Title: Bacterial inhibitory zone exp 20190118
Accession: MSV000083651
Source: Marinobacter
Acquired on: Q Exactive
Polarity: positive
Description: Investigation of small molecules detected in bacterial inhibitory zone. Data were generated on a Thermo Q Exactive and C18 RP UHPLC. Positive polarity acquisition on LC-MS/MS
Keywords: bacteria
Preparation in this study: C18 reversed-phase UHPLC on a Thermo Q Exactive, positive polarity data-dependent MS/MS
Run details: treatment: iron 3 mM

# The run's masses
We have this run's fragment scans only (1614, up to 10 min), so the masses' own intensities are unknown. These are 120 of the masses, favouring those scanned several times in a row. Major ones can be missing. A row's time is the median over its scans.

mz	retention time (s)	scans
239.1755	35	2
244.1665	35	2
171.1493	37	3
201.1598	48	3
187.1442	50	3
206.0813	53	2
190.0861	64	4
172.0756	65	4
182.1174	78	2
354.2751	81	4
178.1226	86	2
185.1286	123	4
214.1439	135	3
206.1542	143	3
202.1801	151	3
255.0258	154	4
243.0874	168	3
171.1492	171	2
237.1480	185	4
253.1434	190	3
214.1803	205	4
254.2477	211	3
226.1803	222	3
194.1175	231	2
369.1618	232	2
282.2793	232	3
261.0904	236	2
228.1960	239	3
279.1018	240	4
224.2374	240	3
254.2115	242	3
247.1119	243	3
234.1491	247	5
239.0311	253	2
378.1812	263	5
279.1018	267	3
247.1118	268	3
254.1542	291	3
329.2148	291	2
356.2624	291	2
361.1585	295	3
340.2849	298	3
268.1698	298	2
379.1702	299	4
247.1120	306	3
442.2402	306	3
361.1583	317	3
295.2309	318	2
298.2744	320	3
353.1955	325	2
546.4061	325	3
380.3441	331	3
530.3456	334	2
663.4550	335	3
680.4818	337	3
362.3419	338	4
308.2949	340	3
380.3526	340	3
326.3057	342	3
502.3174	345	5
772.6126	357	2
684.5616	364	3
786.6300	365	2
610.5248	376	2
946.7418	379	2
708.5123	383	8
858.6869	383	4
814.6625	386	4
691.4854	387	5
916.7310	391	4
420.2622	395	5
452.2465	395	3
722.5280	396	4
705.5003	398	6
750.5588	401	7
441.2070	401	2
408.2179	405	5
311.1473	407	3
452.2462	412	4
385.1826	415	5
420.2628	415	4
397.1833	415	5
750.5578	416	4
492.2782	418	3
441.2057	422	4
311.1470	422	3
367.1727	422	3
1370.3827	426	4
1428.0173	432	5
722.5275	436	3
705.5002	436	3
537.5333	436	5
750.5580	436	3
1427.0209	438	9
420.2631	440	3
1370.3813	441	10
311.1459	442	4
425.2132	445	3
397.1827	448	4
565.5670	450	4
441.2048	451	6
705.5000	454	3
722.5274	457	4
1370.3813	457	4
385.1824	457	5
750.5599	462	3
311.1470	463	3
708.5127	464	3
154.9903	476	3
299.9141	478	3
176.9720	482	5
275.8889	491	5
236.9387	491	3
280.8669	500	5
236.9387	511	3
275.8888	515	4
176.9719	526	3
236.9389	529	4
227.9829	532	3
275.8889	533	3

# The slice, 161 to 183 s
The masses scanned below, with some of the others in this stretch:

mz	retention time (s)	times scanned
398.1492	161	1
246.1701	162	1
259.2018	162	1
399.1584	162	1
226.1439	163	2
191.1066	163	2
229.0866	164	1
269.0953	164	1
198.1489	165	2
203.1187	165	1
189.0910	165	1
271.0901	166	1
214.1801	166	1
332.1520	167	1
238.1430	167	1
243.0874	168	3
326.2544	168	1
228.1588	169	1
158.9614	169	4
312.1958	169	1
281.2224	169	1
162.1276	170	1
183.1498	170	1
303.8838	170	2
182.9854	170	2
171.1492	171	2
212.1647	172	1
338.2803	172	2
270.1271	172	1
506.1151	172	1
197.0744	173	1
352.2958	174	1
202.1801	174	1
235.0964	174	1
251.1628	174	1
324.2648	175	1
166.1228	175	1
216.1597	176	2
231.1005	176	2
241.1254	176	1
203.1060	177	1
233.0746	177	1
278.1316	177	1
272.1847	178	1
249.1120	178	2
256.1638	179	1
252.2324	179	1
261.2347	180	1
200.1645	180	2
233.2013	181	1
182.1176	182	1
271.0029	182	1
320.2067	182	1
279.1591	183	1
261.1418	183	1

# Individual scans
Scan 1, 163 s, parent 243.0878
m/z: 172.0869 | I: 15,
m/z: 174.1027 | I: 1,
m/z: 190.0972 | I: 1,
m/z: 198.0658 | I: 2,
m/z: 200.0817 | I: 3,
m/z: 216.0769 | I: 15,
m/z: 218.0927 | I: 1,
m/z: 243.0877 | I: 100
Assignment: Level 2: lumichrome | C12H10N4O2 | [M+H]+ | c12nc(O)nc(O)c1nc1cc(C)c(C)cc1n2.
Annotated peaks:
172.0869: C10H10N3+ (C2HNO2 lost)
198.0658: C11H8N3O+ (CH3NO lost)
200.0817: C11H10N3O+ (HNCO lost)
216.0769: C11H10N3O2+ (HCN lost)
243.0877: precursor

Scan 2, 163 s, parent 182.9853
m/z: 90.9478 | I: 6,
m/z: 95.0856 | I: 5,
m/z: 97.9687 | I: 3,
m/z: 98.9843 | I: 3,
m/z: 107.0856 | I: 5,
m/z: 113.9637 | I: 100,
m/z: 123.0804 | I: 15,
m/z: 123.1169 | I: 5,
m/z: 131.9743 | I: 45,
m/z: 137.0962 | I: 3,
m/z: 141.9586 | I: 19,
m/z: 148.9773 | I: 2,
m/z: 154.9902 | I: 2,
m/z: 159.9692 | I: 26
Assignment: Likely inorganic or metal-containing ion. A better scan would help confirm this. Confidence 0.78.

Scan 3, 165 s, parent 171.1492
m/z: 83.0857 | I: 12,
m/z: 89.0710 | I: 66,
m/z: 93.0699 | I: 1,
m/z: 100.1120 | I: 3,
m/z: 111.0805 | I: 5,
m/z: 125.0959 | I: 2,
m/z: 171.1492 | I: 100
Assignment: The ion is C9H19N2O+. Confidence 1.00.
Annotated peaks:
83.0857: C6H11+ (C3H8N2O lost)
89.0710: C3H9N2O+ (C6H10 lost)
100.1120: C6H14N+ (C3H5NO lost)
111.0805: C7H11O+ (C2H8N2 lost)
171.1492: precursor

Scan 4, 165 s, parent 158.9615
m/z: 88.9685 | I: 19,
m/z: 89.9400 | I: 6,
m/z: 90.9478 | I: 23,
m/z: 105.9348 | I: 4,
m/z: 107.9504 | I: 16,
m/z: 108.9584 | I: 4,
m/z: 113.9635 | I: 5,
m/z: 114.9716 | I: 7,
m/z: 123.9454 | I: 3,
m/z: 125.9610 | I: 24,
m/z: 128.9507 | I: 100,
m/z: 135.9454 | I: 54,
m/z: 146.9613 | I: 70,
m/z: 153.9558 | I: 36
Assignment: Likely salt cluster ion. Confidence 0.80.

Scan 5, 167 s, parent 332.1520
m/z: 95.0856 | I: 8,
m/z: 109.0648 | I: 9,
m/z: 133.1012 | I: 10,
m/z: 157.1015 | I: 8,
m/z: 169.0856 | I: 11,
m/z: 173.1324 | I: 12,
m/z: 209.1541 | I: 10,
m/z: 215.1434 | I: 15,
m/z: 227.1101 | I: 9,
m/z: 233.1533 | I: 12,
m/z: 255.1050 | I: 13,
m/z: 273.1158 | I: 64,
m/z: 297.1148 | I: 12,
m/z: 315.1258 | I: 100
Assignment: Precursor loses NH3 to 315.1258, H2O + NH3 to 297.1148. Fragments with one fitting formula: 173.1324 C13H17+, 157.1015 C12H13+, 133.1012 C10H13+, 109.0648 C7H9O+, 95.0856 C7H11+. Tentative formulas, best first: C18H23ClN3O+ 0.42; C15H26NO5S+ 0.34. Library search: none.

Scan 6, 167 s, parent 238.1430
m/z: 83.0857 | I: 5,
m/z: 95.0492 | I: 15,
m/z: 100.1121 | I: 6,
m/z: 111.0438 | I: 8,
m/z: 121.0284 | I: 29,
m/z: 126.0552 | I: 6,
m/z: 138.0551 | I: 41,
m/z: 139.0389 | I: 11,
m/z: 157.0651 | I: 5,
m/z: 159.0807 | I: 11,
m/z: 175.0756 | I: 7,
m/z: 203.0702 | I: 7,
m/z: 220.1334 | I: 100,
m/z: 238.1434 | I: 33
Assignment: Precursor loses H2O to 220.1334. Fragments with one fitting formula: 139.0389 C7H7O3+, 138.0551 C7H8NO2+, 126.0552 C6H8NO2+, 111.0438 C6H7O2+, 100.1121 C6H14N+, 95.0492 C6H7O+, 83.0857 C6H11+. No formula scored well. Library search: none.

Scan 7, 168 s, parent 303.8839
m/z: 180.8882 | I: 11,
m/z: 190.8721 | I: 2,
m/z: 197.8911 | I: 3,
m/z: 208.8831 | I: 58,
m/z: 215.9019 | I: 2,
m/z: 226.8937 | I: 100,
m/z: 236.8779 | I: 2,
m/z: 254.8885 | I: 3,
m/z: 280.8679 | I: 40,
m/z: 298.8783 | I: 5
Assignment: Likely inorganic or metal-containing ion. Confidence 0.80.

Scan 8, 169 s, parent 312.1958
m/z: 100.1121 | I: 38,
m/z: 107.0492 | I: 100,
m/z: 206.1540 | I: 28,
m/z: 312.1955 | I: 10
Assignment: Ion C20H26NO2+, likely [M+H]+ of C20H25NO2; structure open. Confidence 0.92.
Annotated peaks:
100.1121: C6H14N+
107.0492: C7H7O+
206.1540: C13H20NO+ (C7H6O lost)
312.1955: precursor

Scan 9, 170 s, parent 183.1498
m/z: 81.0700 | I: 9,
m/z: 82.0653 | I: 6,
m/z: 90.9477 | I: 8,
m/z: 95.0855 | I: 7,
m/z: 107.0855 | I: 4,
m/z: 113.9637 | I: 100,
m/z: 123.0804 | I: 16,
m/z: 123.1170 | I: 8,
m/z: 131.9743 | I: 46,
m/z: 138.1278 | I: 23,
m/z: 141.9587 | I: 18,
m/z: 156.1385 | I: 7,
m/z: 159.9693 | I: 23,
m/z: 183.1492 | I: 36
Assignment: Best ion formula, uncertain: C10H19N2O+. A better scan would help confirm this. Some main peaks are unassigned, so the spectrum may be mixed.

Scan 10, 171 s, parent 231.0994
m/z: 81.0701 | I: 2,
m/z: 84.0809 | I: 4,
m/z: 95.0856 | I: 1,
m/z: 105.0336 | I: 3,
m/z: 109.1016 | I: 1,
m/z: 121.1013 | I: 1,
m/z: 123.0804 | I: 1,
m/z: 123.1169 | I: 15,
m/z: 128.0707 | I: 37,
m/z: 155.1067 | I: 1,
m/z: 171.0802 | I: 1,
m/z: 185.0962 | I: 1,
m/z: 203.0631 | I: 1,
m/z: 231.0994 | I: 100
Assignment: The ion is C12H16NaO3+. This ion alone may not settle the call.

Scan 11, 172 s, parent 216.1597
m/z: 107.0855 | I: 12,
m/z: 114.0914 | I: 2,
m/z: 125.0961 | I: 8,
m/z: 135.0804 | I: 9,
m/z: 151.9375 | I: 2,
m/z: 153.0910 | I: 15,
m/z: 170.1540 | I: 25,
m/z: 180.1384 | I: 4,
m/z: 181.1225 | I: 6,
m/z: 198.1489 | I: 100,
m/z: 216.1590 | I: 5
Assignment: Ion C11H22NO3+, likely [M+H]+ of C11H21NO3; structure open. Confidence 0.80.
Annotated peaks:
107.0855: C8H11+
125.0961: C8H13O+ (C3H9NO2 lost)
135.0804: C9H11O+
153.0910: C9H13O2+
170.1540: C10H20NO+ (CH2O2 lost)
181.1225: C11H17O2+ (H2O + NH3 lost)
198.1489: C11H20NO2+ (H2O lost)
216.1590: precursor
Candidates for C11H21NO3 [M+H]+, with the chance of each:
CN(C)C(=O)CCCCCCCC(=O)O (in silico) 0.19
none of these 0.81

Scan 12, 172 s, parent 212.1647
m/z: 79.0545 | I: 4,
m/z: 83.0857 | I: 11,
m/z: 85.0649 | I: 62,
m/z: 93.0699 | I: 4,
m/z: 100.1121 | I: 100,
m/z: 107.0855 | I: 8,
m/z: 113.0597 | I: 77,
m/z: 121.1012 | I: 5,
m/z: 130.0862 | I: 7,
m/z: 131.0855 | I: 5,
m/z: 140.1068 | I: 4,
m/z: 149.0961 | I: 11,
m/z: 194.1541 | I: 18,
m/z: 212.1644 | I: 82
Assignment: The ion is C12H22NO2+. Confidence 1.00.
Annotated peaks:
79.0545: C6H7+ (C6H15NO2 lost)
83.0857: C6H11+ (C6H11NO2 lost)
85.0649: C5H9O+ (C7H13NO lost)
93.0699: C7H9+ (C5H13NO2 lost)
100.1121: C6H14N+ (C6H8O2 lost)
107.0855: C8H11+ (C4H11NO2 lost)
113.0597: C6H9O2+ (C6H13N lost)
121.1012: C9H13+ (C3H9NO2 lost)
130.0862: C6H12NO2+ (C6H10 lost)
131.0855: C10H11+
140.1068: C8H14NO+ (C4H8O lost)
149.0961: C10H13O+
194.1541: C12H20NO+ (H2O lost)
212.1644: precursor

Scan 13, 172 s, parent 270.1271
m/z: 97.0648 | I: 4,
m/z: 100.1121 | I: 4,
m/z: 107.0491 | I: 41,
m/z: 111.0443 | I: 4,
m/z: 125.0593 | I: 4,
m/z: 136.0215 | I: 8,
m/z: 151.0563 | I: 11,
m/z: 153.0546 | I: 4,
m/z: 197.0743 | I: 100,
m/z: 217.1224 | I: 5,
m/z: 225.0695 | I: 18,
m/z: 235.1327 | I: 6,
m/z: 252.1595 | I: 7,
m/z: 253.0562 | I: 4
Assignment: Precursor loses C2H7N to 225.0695. Fragments with one fitting formula: 107.0491 C7H7O+. Tentative formulas, best first: C12H20N3O2S+ 0.25. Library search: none.

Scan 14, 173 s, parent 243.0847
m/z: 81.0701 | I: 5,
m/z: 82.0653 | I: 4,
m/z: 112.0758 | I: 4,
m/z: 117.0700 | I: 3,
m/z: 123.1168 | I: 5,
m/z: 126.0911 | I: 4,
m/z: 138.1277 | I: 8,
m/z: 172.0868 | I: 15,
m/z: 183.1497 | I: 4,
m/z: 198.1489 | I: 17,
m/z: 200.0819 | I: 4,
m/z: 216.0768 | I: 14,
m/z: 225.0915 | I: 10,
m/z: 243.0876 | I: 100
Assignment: Fragments with one fitting formula: 172.0868 C10H10N3+, 117.0700 C9H9+, 112.0758 C6H10NO+, 82.0653 C5H8N+, 81.0701 C6H9+. No formula scored well. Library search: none.

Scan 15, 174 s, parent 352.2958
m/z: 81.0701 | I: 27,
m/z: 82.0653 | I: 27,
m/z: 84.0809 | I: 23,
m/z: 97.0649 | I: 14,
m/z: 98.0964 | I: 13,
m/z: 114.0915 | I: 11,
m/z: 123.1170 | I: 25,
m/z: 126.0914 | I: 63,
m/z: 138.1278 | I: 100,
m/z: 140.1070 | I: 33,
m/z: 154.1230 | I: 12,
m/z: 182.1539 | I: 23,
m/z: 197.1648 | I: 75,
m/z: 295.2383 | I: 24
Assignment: Ion C20H38N3O2+, likely [M+H]+ of C20H37N3O2; structure open. Confidence 0.86.
Annotated peaks:
81.0701: C6H9+
82.0653: C5H8N+
84.0809: C5H10N+
97.0649: C6H9O+
98.0964: C6H12N+
114.0915: C6H12NO+
123.1170: C9H15+
126.0914: C7H12NO+
138.1278: C9H16N+
140.1070: C8H14NO+
154.1230: C9H16NO+ (C11H22N2O lost)
182.1539: C11H20NO+ (C9H18N2O lost)
197.1648: C11H21N2O+ (C9H17NO lost)
295.2383: C17H31N2O2+ (C3H7N lost)

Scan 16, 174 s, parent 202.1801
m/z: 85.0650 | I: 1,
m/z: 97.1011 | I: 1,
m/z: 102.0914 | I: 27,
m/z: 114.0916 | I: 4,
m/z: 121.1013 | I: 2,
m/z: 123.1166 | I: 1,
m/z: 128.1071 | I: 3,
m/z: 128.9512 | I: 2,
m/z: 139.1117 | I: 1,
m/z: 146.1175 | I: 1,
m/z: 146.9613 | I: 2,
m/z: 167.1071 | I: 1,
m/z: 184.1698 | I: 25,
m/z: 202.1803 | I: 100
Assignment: The ion is C11H24NO2+. Confidence 1.00.
Annotated peaks:
85.0650: C5H9O+ (C6H15NO lost)
97.1011: C7H13+ (C4H11NO2 lost)
121.1013: C9H13+
123.1166: C9H15+
139.1117: C9H15O+
184.1698: C11H22NO+ (H2O lost)
202.1803: precursor

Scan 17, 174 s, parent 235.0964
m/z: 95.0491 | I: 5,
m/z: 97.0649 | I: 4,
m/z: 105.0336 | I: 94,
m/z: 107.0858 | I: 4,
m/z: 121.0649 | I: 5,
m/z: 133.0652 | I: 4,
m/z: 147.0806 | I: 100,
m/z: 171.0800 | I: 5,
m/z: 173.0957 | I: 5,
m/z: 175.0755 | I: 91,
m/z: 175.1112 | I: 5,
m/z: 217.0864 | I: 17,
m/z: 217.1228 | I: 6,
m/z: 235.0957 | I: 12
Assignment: The ion is C13H15O4+. Confidence 1.00.
Annotated peaks:
95.0491: C6H7O+ (C7H8O3 lost)
97.0649: C6H9O+ (C7H6O3 lost)
105.0336: C7H5O+ (C6H10O3 lost)
107.0858: C8H11+ (C5H4O4 lost)
121.0649: C8H9O+ (C5H6O3 lost)
133.0652: C9H9O+ (C4H6O3 lost)
147.0806: C10H11O+ (C3H4O3 lost)
171.0800: C12H11O+ (CH2O2 + H2O lost)
173.0957: C12H13O+ (CH2O3 lost)
175.0755: C11H11O2+ (C2H4O2 lost)
217.0864: C13H13O3+ (H2O lost)
235.0957: precursor

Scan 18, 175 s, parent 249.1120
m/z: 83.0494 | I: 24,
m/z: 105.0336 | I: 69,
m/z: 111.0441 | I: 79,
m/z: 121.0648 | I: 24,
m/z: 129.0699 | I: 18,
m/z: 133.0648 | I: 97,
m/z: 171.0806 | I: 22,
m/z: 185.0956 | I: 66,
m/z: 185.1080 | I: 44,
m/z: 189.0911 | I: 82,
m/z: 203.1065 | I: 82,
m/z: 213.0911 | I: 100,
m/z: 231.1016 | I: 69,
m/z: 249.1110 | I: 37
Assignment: Ion C14H17O4+, likely [M+H]+ of C14H16O4; structure open. Confidence 0.87.
Annotated peaks:
83.0494: C5H7O+ (C9H10O3 lost)
105.0336: C7H5O+ (C7H12O3 lost)
111.0441: C6H7O2+ (C8H10O2 lost)
121.0648: C8H9O+ (C6H8O3 lost)
129.0699: C10H9+ (C4H8O4 lost)
133.0648: C9H9O+ (C5H8O3 lost)
171.0806: C12H11O+ (C2H6O3 lost)
185.0956: C13H13O+ (CH2O2 + H2O lost)
189.0911: C12H13O2+ (C2H4O2 lost)
203.1065: C13H15O2+ (CH2O2 lost)
213.0911: C14H13O2+ (2 H2O lost)
231.1016: C14H15O3+ (H2O lost)
249.1110: precursor

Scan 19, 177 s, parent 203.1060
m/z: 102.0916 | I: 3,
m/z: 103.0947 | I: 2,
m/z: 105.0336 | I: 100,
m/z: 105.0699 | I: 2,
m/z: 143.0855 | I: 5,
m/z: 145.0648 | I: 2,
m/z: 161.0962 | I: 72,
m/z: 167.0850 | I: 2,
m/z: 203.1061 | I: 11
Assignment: The ion is C13H15O2+. Confidence 0.99.
Annotated peaks:
105.0336: C7H5O+ (C6H10O lost)
143.0855: C11H11+ (C2H4O2 lost)
161.0962: C11H13O+ (C2H2O lost)
203.1061: precursor

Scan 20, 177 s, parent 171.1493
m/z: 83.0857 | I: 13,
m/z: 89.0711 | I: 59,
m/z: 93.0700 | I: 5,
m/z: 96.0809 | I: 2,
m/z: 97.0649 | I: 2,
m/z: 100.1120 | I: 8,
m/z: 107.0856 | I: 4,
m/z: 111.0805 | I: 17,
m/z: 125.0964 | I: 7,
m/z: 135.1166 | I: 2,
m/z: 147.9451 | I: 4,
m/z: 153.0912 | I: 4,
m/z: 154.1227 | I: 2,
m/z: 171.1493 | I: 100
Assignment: Ion C9H19N2O+, likely [M+H]+ of C9H18N2O; structure open. Confidence 0.94.
Annotated peaks:
83.0857: C6H11+ (C3H8N2O lost)
89.0711: C3H9N2O+ (C6H10 lost)
93.0700: C7H9+
100.1120: C6H14N+ (C3H5NO lost)
107.0856: C8H11+
111.0805: C7H11O+ (C2H8N2 lost)
125.0964: C8H13O+ (CH6N2 lost)
154.1227: C9H16NO+ (NH3 lost)
171.1493: precursor
Candidates for C9H18N2O [M+H]+, with the chance of each:
2-amino-N-cyclohexylpropanamide, CC(N)C(=O)NC1CCCCC1 0.08
3-amino-N-cyclohexylpropanamide, NCCC(=O)NC1CCCCC1 0.05
3-(cyclohexylamino)propanamide, NC(=O)CCNC1CCCCC1 0.04
none of these 0.83

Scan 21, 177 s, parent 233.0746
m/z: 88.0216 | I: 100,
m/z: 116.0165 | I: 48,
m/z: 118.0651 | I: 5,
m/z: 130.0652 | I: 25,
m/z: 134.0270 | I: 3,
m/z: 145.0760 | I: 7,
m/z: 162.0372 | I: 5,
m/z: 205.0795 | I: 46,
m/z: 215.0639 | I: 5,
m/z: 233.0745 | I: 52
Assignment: The ion is C12H13N2OS+. Confidence 1.00.
Annotated peaks:
88.0216: C3H6NS+ (C9H7NO lost)
116.0165: C4H6NOS+ (C8H7N lost)
118.0651: C8H8N+ (C4H5NOS lost)
130.0652: C9H8N+ (C3H5NOS lost)
145.0760: C9H9N2+ (C3H4OS lost)
162.0372: C9H8NS+ (C3H5NO lost)
205.0795: C11H13N2S+ (CO lost)
215.0639: C12H11N2S+ (H2O lost)
233.0745: precursor

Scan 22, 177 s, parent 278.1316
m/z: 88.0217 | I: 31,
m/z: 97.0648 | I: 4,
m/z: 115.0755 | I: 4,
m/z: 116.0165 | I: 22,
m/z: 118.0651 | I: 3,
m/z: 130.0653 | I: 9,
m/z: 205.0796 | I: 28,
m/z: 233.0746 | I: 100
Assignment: Precursor loses C2H7N to 233.0746. Fragments with one fitting formula: 130.0653 C9H8N+. Tentative formulas, best first: C14H20N3OS+ 0.19. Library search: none.

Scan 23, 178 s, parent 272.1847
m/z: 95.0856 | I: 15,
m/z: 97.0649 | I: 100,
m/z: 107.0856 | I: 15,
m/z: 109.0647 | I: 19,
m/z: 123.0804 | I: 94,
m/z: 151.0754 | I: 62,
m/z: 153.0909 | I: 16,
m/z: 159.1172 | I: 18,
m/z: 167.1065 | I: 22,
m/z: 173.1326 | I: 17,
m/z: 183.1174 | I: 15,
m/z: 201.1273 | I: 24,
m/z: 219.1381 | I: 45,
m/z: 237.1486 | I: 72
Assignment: Best ion formula, uncertain: C14H26NO4+. Confidence 0.79.
Annotated peaks:
95.0856: C7H11+ (C7H15NO4 lost)
97.0649: C6H9O+ (C8H17NO3 lost)
107.0856: C8H11+ (C6H15NO4 lost)
109.0647: C7H9O+ (C7H17NO3 lost)
153.0909: C9H13O2+ (C5H13NO2 lost)
159.1172: C12H15+
167.1065: C10H15O2+ (C4H11NO2 lost)
173.1326: C13H17+
183.1174: C14H15+
201.1273: C14H17O+
219.1381: C14H19O2+ (2 H2O + NH3 lost)
237.1486: C14H21O3+ (H2O + NH3 lost)

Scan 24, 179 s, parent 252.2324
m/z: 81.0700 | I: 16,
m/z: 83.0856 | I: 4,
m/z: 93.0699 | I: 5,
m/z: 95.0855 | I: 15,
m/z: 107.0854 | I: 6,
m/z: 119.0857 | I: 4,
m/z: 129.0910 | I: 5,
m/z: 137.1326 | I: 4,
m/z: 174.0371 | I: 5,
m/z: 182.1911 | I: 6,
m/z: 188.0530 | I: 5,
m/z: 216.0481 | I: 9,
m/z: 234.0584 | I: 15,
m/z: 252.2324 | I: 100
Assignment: Ion C16H30NO+, likely [M+H]+ of C16H29NO; structure open. A better scan would help confirm this. Confidence 0.72.
Annotated peaks:
81.0700: C6H9+ (C10H21NO lost)
83.0856: C6H11+ (C10H19NO lost)
93.0699: C7H9+ (C9H21NO lost)
95.0855: C7H11+ (C9H19NO lost)
107.0854: C8H11+ (C8H19NO lost)
119.0857: C9H11+
137.1326: C10H17+ (C6H13NO lost)
182.1911: C12H24N+ (C4H6O lost)
252.2324: precursor

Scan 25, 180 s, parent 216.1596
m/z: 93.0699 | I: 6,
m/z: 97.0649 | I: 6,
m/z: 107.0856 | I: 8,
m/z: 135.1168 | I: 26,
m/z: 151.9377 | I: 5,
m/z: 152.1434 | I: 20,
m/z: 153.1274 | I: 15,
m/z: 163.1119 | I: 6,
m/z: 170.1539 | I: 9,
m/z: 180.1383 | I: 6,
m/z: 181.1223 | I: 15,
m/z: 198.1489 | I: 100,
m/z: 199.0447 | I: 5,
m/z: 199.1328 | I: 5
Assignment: Ion C11H22NO3+, likely [M+H]+ of C11H21NO3; structure open. Confidence 0.99.
Annotated peaks:
93.0699: C7H9+
97.0649: C6H9O+ (C5H13NO2 lost)
107.0856: C8H11+
135.1168: C10H15+
152.1434: C10H18N+ (CH2O2 + H2O lost)
153.1274: C10H17O+ (CH5NO2 lost)
163.1119: C11H15O+ (2 H2O + NH3 lost)
170.1539: C10H20NO+ (CH2O2 lost)
180.1383: C11H18NO+ (2 H2O lost)
181.1223: C11H17O2+ (H2O + NH3 lost)
198.1489: C11H20NO2+ (H2O lost)
199.1328: C11H19O3+ (NH3 lost)
Candidates for C11H21NO3 [M+H]+, with the chance of each:
11-amino-11-oxoundecanoic acid, NC(=O)CCCCCCCCCC(=O)O (in silico) 0.19
11-amino-2-oxoundecanoic acid, NCCCCCCCCCC(=O)C(=O)O 0.03
none of these 0.78

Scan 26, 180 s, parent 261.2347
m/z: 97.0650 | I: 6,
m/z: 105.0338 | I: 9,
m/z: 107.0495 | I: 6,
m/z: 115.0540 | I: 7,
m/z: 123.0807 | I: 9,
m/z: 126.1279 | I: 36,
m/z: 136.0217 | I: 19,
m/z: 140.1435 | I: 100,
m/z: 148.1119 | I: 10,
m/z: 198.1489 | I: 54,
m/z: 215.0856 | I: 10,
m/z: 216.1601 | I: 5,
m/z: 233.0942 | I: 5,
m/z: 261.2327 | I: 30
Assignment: No formula scored well. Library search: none.

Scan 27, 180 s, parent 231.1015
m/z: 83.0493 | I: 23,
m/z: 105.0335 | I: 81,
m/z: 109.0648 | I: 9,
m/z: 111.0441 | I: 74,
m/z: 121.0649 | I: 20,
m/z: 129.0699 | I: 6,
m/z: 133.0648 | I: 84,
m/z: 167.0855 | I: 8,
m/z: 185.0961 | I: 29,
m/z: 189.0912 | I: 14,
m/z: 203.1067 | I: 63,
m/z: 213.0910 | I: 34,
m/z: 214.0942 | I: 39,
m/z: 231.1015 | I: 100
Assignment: The ion is C14H15O3+. Confidence 1.00.
Annotated peaks:
83.0493: C5H7O+ (C9H8O2 lost)
105.0335: C7H5O+ (C7H10O2 lost)
109.0648: C7H9O+ (C7H6O2 lost)
111.0441: C6H7O2+ (C8H8O lost)
121.0649: C8H9O+ (C6H6O2 lost)
129.0699: C10H9+ (C4H6O3 lost)
133.0648: C9H9O+ (C5H6O2 lost)
167.0855: C13H11+ (CH2O2 + H2O lost)
185.0961: C13H13O+ (CH2O2 lost)
189.0912: C12H13O2+ (C2H2O lost)
203.1067: C13H15O2+ (CO lost)
213.0910: C14H13O2+ (H2O lost)
231.1015: precursor

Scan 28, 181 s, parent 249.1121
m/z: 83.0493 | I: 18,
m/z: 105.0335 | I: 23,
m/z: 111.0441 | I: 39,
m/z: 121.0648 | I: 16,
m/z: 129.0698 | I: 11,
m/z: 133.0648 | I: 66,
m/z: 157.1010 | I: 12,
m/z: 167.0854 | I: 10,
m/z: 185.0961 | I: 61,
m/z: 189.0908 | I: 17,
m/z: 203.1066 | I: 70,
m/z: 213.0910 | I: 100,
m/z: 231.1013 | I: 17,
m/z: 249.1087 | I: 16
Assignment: Ion C14H17O4+, likely [M+H]+ of C14H16O4; structure open. Confidence 0.87.
Annotated peaks:
83.0493: C5H7O+ (C9H10O3 lost)
105.0335: C7H5O+ (C7H12O3 lost)
111.0441: C6H7O2+ (C8H10O2 lost)
121.0648: C8H9O+ (C6H8O3 lost)
129.0698: C10H9+ (C4H8O4 lost)
133.0648: C9H9O+ (C5H8O3 lost)
157.1010: C12H13+ (C2H4O4 lost)
167.0854: C13H11+
185.0961: C13H13O+ (CH2O2 + H2O lost)
189.0908: C12H13O2+ (C2H4O2 lost)
203.1066: C13H15O2+ (CH2O2 lost)
213.0910: C14H13O2+ (2 H2O lost)
231.1013: C14H15O3+ (H2O lost)

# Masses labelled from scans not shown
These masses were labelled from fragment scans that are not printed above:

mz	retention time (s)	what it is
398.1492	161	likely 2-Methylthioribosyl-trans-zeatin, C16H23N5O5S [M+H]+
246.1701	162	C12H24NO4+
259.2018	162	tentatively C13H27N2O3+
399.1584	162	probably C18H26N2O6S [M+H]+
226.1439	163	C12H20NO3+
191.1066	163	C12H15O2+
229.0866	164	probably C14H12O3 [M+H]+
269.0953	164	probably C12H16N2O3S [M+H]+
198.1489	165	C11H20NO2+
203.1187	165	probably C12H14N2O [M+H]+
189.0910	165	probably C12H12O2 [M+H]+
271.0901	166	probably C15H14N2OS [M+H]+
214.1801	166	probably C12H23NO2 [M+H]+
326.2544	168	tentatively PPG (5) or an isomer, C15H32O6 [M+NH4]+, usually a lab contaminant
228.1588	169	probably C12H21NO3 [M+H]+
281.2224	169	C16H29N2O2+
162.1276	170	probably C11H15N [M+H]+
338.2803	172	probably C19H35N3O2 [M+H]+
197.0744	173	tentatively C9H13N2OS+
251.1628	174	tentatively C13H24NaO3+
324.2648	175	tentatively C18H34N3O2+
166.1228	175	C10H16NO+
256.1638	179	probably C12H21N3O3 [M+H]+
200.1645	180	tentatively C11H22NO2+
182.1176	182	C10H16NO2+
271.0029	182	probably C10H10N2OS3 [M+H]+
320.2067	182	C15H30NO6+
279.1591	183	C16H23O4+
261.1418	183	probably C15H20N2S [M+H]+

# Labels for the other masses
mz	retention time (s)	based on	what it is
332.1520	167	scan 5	unknown
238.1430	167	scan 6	unknown
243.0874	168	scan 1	putatively lumichrome, C12H10N4O2 [M+H]+
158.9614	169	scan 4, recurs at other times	probably a salt cluster ion (perhaps background, or a peak's tail)
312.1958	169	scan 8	probably C20H25NO2 [M+H]+
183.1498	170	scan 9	tentatively C10H19N2O+ (the spectrum may be mixed)
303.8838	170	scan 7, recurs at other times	probably an inorganic or metal-containing ion (perhaps background, or a peak's tail)
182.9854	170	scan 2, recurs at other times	probably an inorganic or metal-containing ion (perhaps background, or a peak's tail)
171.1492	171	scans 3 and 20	probably C9H18N2O [M+H]+
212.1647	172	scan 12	C12H22NO2+
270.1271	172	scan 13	unknown
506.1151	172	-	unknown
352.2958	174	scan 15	probably C20H37N3O2 [M+H]+
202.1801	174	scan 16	C11H24NO2+
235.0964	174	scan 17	C13H15O4+
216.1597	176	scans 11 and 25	probably C11H21NO3 [M+H]+
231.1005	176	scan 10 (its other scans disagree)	probably C12H16NaO3+
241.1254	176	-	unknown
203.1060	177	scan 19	C13H15O2+
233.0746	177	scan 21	C12H13N2OS+
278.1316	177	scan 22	unknown
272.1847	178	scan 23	tentatively C14H26NO4+
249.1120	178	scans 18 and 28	probably C14H16O4 [M+H]+
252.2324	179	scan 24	probably C16H29NO [M+H]+
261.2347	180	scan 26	unknown
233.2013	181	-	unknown